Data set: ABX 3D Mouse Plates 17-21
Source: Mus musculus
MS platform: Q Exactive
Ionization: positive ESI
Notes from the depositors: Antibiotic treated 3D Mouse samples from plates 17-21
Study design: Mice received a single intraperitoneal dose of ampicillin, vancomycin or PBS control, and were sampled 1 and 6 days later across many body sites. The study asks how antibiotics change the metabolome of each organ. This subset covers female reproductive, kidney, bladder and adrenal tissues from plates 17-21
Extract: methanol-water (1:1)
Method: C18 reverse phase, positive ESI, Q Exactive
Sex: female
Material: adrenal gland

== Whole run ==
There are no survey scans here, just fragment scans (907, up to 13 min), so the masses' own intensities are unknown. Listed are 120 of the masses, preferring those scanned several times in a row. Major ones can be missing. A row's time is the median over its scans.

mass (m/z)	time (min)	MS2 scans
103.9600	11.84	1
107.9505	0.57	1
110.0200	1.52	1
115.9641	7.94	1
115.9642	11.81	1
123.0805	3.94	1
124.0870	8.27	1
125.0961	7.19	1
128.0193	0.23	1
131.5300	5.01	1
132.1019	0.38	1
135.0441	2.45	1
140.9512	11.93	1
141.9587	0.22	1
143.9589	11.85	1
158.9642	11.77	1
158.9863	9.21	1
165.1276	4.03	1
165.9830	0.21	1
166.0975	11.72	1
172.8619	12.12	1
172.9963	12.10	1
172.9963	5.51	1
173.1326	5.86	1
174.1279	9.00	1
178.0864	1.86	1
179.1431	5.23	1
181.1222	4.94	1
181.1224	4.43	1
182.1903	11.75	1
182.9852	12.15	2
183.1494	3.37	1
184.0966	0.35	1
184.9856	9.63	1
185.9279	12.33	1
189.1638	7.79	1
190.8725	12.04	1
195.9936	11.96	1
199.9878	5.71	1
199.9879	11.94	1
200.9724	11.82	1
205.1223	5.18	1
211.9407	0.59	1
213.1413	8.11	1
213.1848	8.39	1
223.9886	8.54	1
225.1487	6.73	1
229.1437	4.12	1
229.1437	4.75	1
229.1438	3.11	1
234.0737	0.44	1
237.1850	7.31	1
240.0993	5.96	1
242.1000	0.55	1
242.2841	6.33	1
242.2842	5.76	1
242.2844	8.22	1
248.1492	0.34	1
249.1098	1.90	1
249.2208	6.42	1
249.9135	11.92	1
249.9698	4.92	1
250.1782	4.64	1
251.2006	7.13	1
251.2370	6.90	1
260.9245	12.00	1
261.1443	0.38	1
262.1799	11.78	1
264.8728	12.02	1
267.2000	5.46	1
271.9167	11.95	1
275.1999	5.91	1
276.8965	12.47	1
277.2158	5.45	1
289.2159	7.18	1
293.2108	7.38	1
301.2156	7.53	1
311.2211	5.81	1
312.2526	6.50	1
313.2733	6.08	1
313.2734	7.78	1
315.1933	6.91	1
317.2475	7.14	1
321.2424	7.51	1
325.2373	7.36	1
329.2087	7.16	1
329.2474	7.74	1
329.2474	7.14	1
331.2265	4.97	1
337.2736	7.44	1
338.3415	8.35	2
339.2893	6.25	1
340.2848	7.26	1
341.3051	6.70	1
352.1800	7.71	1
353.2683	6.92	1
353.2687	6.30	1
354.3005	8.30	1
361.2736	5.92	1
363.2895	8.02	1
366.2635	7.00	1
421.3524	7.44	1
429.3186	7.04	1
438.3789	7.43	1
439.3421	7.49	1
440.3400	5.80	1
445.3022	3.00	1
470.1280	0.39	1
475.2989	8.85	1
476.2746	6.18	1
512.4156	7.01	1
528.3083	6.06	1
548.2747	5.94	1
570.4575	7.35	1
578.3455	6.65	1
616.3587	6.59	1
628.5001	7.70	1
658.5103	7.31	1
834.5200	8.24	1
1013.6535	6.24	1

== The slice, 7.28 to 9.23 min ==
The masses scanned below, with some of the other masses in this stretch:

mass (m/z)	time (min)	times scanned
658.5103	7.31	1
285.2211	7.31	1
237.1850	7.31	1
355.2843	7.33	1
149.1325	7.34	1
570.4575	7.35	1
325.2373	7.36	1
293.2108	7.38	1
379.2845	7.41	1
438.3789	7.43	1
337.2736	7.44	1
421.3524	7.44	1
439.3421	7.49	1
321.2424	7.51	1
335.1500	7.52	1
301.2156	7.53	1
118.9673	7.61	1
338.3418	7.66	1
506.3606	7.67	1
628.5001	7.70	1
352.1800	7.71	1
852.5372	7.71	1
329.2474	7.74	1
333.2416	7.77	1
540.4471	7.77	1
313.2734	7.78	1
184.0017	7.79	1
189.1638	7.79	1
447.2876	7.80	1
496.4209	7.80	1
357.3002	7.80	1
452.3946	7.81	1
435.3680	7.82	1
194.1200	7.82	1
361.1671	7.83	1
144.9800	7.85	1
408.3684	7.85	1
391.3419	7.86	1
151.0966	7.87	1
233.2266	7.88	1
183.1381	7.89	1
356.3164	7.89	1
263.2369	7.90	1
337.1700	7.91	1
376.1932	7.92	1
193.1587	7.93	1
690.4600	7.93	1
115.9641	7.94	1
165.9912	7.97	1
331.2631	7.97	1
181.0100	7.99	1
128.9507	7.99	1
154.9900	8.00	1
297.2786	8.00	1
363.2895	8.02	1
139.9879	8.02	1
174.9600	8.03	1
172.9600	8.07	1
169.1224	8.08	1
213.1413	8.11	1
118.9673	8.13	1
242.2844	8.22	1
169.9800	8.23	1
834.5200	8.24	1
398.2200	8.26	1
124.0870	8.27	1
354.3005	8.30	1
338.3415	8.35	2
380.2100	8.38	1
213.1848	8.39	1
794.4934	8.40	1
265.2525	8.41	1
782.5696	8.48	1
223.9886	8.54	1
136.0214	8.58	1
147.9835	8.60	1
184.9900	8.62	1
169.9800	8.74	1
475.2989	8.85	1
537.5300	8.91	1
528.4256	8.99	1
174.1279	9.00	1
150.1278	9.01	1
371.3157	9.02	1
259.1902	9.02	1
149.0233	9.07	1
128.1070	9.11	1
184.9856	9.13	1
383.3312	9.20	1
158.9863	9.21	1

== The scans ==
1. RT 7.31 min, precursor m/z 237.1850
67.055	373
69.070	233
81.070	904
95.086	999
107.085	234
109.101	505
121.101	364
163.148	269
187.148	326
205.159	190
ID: Fragments: 109.101 C8H13+, 95.086 C7H11+, 81.070 C6H9+. The ion is C15H25O2+.

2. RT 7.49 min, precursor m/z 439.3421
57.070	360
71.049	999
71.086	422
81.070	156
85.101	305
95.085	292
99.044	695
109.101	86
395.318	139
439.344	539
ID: Fragments: 99.044 C5H7O2+, 71.086 C5H11+, 71.049 C4H7O+, 57.070 C4H9+. The ion is C26H47O5+.

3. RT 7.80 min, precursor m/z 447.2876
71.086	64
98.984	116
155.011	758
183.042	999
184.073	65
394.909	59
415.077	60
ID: Small ions: 71.086 C5H11+. Candidate ion formulas, none certain: C23H44O6P+, score 0.19. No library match.

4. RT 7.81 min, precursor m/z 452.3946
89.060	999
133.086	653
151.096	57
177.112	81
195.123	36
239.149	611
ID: Fragment formulas: 239.149 C10H23O6+, 151.096 C6H15O4+. Likely CCCCCCCCCCCCCCOCCOCCOCCOCCOCCO or a close isomer (C24H50O6, [M+NH4]+). Likely class: Organooxygen compounds.

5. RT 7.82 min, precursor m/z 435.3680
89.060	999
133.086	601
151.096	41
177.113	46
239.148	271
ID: Comes out with scan 4, and the two masses fit one molecule, C24H50O6, as [M+NH4]+ there and [M+H]+ here. Fragment formulas: 239.148 C10H23O6+, 151.096 C6H15O4+. [M+H]+ of C24H50O6; a weak lead is CCCCCCCCCCCCCCOCCOCCOCCOCCOCCO or something close to it. Likely class: Organooxygen compounds.

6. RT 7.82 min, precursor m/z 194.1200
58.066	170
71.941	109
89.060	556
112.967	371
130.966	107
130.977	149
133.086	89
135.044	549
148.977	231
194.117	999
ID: Likely formula C11H15NO2 ([M+H]+, ion C11H16NO2+).

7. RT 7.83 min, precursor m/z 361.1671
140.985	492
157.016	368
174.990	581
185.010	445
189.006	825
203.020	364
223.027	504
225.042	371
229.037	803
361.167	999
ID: Likely metal adduct ion.

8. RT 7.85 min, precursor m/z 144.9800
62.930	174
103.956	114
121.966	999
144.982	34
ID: Likely inorganic or metal-containing ion. A better scan would help confirm this.

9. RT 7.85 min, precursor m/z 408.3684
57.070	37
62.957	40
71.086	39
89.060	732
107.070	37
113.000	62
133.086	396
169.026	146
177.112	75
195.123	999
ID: [M+NH4]+ of C22H46O5; a weak lead is 2-[2-[2-(2-tetradecoxyethoxy)ethoxy]ethoxy]ethanol, CCCCCCCCCCCCCCOCCOCCOCCOCCO or something close to it. Likely class: Organooxygen compounds.

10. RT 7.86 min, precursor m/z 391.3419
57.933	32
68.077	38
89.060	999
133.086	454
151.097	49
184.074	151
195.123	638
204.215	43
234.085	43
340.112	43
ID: Appears at about the same time as scan 9, and the two masses fit one molecule, C22H46O5, as [M+NH4]+ there and [M+H]+ here. Fragments: 195.123 C8H19O5+, 151.097 C6H15O4+. Likely 2-[2-[2-(2-tetradecoxyethoxy)ethoxy]ethoxy]ethanol, CCCCCCCCCCCCCCOCCOCCOCCOCCO or a close isomer (C22H46O5, [M+H]+). Likely class: Organooxygen compounds.

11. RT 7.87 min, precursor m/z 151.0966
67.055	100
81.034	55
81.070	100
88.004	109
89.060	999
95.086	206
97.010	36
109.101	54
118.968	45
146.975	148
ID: Fragment formulas: 89.060 C4H9O2+, 67.055 C5H7+. Likely Triethylene glycol, OCCOCCOCCO (C6H14O4, [M+H]+). Likely class: Organooxygen compounds.
Chance of each structure for C6H14O4 [M+H]+:
  Triethylene glycol, OCCOCCOCCO: 0.80
  none of these: 0.20

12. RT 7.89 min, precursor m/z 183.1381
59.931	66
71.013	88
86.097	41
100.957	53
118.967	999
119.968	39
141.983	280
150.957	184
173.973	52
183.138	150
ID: Tentative composition C11H19O2+. Much of the strong signal is not assigned to this ion.

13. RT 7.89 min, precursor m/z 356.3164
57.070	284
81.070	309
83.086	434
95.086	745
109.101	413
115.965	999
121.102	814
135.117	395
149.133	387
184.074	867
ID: Small ions: 135.117 C10H15+, 121.102 C9H13+, 109.101 C8H13+, 95.086 C7H11+, 83.086 C6H11+. No formula scored well. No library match.

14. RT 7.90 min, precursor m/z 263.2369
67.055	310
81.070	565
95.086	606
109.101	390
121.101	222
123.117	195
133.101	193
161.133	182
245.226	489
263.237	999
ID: Losses from the precursor: H2O to 245.226. Peaks explained: 245.226 C18H29+, 95.086 C7H11+, 81.070 C6H9+. The ion is C18H31O+. Likely class: Fatty Acyls.

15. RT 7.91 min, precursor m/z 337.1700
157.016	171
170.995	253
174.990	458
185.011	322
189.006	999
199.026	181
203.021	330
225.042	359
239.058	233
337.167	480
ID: Reads as nickel adduct ion (NiC15H35O2S+).

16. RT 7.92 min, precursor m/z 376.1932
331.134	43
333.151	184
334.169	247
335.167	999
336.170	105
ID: Candidate ion formulas, none certain: C21H30NO3S+, score 0.09. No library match.

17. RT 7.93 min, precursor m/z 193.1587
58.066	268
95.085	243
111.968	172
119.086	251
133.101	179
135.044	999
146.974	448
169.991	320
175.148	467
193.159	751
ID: Losses from the precursor: H2O to 175.148. Likely formula C13H20O ([M+H]+, ion C13H21O+). Much of the strong signal is not assigned to this ion.

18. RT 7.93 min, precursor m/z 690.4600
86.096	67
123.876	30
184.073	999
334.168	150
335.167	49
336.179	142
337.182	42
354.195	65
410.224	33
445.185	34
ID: Small ions: 86.096 C5H12N+. Candidate ion formulas, none certain: C36H68NO9S+, score 0.13. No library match.

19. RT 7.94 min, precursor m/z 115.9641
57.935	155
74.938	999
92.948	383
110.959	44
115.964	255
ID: Likely inorganic or metal-containing ion.

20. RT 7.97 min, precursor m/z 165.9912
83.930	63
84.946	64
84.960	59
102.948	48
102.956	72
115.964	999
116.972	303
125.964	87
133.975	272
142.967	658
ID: Likely inorganic or metal-containing ion.

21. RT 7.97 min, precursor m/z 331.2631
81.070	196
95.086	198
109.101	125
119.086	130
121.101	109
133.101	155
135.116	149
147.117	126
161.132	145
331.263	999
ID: Assigned ions: 135.116 C10H15+, 133.101 C10H13+, 95.086 C7H11+, 81.070 C6H9+. A weak lead: FA 22:4;O, C22H36O3, [M+H-H2O]+.

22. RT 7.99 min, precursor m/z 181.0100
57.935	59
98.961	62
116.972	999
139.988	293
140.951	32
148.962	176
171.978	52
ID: Likely inorganic or metal-containing ion.

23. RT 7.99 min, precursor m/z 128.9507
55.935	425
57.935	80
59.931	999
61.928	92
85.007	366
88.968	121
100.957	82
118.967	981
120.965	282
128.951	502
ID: Likely inorganic or metal-containing ion.

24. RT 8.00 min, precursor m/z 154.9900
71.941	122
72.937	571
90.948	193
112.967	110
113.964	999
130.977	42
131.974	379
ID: Likely inorganic or metal-containing ion.

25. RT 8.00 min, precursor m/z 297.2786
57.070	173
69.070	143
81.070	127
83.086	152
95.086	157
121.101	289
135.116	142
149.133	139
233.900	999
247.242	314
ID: Tentative composition C19H37O2+. Another ion of the same compound would help confirm this.

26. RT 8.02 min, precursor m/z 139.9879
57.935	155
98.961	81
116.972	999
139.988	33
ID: Likely inorganic or metal-containing ion. A better scan would help confirm this.

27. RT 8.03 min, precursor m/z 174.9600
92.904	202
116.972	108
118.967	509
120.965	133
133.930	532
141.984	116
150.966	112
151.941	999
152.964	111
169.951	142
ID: Likely inorganic or metal-containing ion.

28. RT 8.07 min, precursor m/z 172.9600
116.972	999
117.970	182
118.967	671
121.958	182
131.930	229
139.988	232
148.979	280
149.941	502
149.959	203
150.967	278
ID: Likely inorganic or metal-containing ion.

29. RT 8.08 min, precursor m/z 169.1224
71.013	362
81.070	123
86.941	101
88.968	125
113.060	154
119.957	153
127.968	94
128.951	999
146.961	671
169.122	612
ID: Losses from the precursor: C4H8 to 113.060. Likely formula C10H16O2 ([M+H]+, ion C10H17O2+). Much of the strong signal is not assigned to this ion.

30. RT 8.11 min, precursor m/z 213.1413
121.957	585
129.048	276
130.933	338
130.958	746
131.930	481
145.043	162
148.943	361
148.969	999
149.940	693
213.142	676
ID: Likely inorganic or metal-containing ion.

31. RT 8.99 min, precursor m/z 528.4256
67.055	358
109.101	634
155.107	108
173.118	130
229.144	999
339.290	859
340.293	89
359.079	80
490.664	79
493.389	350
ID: Assigned ions: 339.290 C21H39O3+, 229.144 C12H21O4+, 109.101 C8H13+. The ion is C30H58NO6+. Likely class: Glycerolipids.

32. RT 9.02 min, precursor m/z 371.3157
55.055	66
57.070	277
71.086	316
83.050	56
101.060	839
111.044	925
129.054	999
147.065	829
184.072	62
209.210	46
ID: Fragment formulas: 147.065 C6H11O4+, 129.054 C6H9O3+, 111.044 C6H7O2+, 101.060 C5H9O2+, 71.086 C5H11+, 57.070 C4H9+. Neutral formula C22H42O4 ([M+H]+); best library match Di(2-ethylhexyl) adipate, SMILES CCCCC(CC)COC(=O)CCCCC(=O)OCC(CC)CCCC. Isomers are not excluded. Class: Lipids and lipid-like molecules / Fatty Acyls.

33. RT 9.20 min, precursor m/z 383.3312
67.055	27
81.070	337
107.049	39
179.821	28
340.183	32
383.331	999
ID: The ion is C27H43O+. Likely class: Steroids and steroid derivatives.
Chance of each structure:
  CC(C)CCCC(C)C1CCC2C3C=CC4(OO)CC(O)CCC4(C)C3CCC12C as [M+H-2H2O]+: 0.12
  CCCCCOc1ccc(C(CC2CC=CCC2)C2CCC(CC)CC2)cc1 as [M+H]+: 0.06
  CCCCC1CCC(C(CC2CC=CCC2)c2ccc(OCCC)cc2)CC1 as [M+H]+: 0.05
  none of these: 0.77

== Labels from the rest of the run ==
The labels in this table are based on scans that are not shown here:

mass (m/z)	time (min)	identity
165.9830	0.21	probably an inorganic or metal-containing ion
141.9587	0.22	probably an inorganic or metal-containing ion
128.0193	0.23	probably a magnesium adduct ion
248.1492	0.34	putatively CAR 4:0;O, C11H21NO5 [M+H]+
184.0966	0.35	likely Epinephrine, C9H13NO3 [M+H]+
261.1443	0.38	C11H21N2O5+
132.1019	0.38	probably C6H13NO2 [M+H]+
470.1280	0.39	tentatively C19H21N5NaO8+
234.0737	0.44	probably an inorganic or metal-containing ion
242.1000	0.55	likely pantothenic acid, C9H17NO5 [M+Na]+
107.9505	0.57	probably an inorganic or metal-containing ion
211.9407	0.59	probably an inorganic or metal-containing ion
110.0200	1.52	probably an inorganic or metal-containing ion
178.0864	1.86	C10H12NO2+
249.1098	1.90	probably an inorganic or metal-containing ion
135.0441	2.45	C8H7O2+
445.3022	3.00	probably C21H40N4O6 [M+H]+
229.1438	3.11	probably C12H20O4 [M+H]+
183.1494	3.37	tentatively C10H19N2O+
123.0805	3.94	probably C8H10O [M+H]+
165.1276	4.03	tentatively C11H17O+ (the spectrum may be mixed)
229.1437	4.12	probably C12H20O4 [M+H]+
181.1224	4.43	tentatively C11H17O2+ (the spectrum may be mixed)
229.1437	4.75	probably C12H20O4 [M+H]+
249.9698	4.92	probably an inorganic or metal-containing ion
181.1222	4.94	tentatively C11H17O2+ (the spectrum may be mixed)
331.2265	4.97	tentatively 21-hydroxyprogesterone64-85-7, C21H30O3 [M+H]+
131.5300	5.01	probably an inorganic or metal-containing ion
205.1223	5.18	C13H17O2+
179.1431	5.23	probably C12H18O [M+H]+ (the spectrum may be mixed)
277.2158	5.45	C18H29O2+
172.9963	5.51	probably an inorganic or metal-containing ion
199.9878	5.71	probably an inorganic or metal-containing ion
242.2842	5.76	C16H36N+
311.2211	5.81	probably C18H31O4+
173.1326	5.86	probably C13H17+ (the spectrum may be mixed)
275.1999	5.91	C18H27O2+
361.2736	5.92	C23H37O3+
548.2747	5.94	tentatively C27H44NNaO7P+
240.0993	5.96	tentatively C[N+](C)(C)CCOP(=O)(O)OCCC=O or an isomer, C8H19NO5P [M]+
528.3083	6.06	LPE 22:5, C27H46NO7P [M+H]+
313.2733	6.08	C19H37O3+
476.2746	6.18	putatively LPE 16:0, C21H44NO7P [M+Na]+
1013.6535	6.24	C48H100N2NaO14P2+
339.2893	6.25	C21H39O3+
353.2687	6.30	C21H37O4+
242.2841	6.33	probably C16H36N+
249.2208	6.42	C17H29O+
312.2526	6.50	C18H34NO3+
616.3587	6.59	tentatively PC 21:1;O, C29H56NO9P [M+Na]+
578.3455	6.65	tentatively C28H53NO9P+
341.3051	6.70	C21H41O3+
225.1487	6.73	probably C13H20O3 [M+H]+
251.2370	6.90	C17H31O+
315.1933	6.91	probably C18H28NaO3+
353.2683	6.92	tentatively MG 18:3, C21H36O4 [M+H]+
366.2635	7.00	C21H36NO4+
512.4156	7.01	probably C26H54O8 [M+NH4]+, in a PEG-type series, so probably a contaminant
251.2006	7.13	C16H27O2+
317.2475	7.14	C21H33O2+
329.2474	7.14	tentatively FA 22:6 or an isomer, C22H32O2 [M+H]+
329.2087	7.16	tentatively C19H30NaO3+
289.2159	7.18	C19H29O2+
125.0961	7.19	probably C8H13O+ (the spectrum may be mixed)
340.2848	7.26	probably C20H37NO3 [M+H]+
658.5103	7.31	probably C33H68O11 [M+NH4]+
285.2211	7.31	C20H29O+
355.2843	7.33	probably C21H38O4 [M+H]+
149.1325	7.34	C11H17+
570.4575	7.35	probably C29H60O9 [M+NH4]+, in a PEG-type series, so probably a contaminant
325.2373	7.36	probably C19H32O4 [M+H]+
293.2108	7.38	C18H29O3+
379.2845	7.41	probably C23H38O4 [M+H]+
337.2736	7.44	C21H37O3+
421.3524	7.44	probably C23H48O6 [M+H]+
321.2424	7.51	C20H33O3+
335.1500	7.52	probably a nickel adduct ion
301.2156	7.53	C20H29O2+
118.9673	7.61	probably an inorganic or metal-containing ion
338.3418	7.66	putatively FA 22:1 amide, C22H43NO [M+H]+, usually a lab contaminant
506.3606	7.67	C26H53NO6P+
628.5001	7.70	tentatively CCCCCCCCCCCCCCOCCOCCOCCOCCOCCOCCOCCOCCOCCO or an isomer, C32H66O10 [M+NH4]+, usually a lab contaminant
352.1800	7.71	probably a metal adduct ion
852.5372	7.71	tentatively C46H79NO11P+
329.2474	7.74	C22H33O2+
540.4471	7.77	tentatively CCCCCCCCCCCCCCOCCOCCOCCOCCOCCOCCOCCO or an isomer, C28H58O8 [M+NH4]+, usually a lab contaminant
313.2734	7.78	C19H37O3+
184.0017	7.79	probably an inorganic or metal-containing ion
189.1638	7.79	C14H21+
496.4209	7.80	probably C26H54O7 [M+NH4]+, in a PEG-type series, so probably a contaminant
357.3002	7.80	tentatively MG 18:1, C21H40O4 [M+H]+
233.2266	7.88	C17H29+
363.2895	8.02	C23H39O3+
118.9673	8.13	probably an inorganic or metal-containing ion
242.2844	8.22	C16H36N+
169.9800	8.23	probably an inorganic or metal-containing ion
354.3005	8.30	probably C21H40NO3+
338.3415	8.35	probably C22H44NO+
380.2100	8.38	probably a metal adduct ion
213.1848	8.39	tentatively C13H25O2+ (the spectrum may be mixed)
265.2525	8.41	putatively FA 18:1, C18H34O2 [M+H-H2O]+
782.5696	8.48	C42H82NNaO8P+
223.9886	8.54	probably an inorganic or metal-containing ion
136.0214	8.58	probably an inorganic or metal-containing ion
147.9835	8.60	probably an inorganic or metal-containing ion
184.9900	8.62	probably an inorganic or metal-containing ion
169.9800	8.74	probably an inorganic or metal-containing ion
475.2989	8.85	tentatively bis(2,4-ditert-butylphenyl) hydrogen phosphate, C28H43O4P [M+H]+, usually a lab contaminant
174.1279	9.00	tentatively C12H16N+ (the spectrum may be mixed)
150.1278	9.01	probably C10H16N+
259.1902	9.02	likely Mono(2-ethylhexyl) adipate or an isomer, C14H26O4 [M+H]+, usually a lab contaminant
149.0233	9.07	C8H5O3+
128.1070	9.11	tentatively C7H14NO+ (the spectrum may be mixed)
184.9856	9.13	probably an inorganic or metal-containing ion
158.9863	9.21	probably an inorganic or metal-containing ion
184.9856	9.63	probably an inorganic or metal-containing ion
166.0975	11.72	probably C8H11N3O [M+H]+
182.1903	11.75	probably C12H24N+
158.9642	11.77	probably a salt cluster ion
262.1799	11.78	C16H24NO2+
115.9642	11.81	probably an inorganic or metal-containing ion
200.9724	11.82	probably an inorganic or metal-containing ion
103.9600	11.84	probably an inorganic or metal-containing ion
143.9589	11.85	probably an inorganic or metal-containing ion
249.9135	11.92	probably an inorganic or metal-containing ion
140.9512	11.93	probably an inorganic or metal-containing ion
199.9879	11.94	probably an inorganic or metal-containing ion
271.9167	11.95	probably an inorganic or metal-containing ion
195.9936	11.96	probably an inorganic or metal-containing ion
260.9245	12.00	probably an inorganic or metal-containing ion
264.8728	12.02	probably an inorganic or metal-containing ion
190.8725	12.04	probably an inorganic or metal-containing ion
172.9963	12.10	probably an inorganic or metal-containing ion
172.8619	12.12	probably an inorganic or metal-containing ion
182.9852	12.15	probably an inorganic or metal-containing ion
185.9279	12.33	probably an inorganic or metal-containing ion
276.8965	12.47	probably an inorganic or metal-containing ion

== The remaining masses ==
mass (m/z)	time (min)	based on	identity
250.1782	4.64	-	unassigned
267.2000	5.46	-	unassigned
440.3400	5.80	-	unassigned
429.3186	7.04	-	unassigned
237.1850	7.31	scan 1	C15H25O2+
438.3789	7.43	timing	probably [M+NH4]+ of the molecule that gives 421.3524 (C23H48O6)
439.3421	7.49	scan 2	C26H47O5+
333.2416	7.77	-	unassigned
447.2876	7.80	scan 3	unassigned
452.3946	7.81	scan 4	likely CCCCCCCCCCCCCCOCCOCCOCCOCCOCCO or an isomer, C24H50O6 [M+NH4]+, usually a lab contaminant
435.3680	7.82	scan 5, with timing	probably [M+H]+ of the molecule that gives 452.3946 (likely CCCCCCCCCCCCCCOCCOCCOCCOCCOCCO or an isomer), usually a lab contaminant
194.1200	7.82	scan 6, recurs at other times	probably C11H15NO2 [M+H]+ (perhaps background, or a peak's tail)
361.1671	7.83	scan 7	probably a metal adduct ion
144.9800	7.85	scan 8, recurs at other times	probably an inorganic or metal-containing ion (perhaps background, or a peak's tail)
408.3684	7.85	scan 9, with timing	probably [M+NH4]+ of the molecule that gives 391.3419 (C22H46O5), usually a lab contaminant
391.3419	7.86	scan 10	likely 2-[2-[2-(2-tetradecoxyethoxy)ethoxy]ethoxy]ethanol or an isomer, C22H46O5 [M+H]+, usually a lab contaminant
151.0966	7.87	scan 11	likely Triethylene glycol, C6H14O4 [M+H]+, usually a lab contaminant
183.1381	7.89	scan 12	tentatively C11H19O2+ (the spectrum may be mixed)
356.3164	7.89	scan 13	unassigned
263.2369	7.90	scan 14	C18H31O+
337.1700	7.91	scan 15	probably a nickel adduct ion
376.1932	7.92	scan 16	unassigned
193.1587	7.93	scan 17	probably C13H20O [M+H]+ (the spectrum may be mixed)
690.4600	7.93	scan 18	unassigned
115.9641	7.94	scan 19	probably an inorganic or metal-containing ion
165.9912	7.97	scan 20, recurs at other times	probably an inorganic or metal-containing ion (perhaps background, or a peak's tail)
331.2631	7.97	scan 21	tentatively FA 22:4;O, C22H36O3 [M+H-H2O]+
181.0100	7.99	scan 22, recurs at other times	probably an inorganic or metal-containing ion (perhaps background, or a peak's tail)
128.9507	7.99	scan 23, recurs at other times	probably an inorganic or metal-containing ion (perhaps background, or a peak's tail)
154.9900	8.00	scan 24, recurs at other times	probably an inorganic or metal-containing ion (perhaps background, or a peak's tail)
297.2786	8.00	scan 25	tentatively C19H37O2+
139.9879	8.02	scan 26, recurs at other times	probably an inorganic or metal-containing ion (perhaps background, or a peak's tail)
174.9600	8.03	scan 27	probably an inorganic or metal-containing ion
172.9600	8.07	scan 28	probably an inorganic or metal-containing ion
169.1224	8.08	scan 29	probably C10H16O2 [M+H]+ (the spectrum may be mixed)
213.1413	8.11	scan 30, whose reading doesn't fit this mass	unassigned
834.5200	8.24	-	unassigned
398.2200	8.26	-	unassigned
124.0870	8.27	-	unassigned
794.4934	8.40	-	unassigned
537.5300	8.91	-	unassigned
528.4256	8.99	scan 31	C30H58NO6+
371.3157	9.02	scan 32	putatively Di(2-ethylhexyl) adipate, C22H42O4 [M+H]+, usually a lab contaminant
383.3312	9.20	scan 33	C27H43O+

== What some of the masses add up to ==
- At 7.44 min, 2 masses probably come from one molecule, C23H48O6: 421.3524 [M+H]+ and 438.3789 [M+NH4]+.
- At 7.81 min, 2 masses probably come from one molecule, likely CCCCCCCCCCCCCCOCCOCCOCCOCCOCCO or an isomer (C24H50O6), usually a lab contaminant: 452.3946 [M+NH4]+ and 435.3680 [M+H]+.
- At 7.86 min, 2 masses probably come from one molecule, likely 2-[2-[2-(2-tetradecoxyethoxy)ethoxy]ethoxy]ethanol or an isomer (C22H46O5), usually a lab contaminant: 391.3419 [M+H]+ and 408.3684 [M+NH4]+.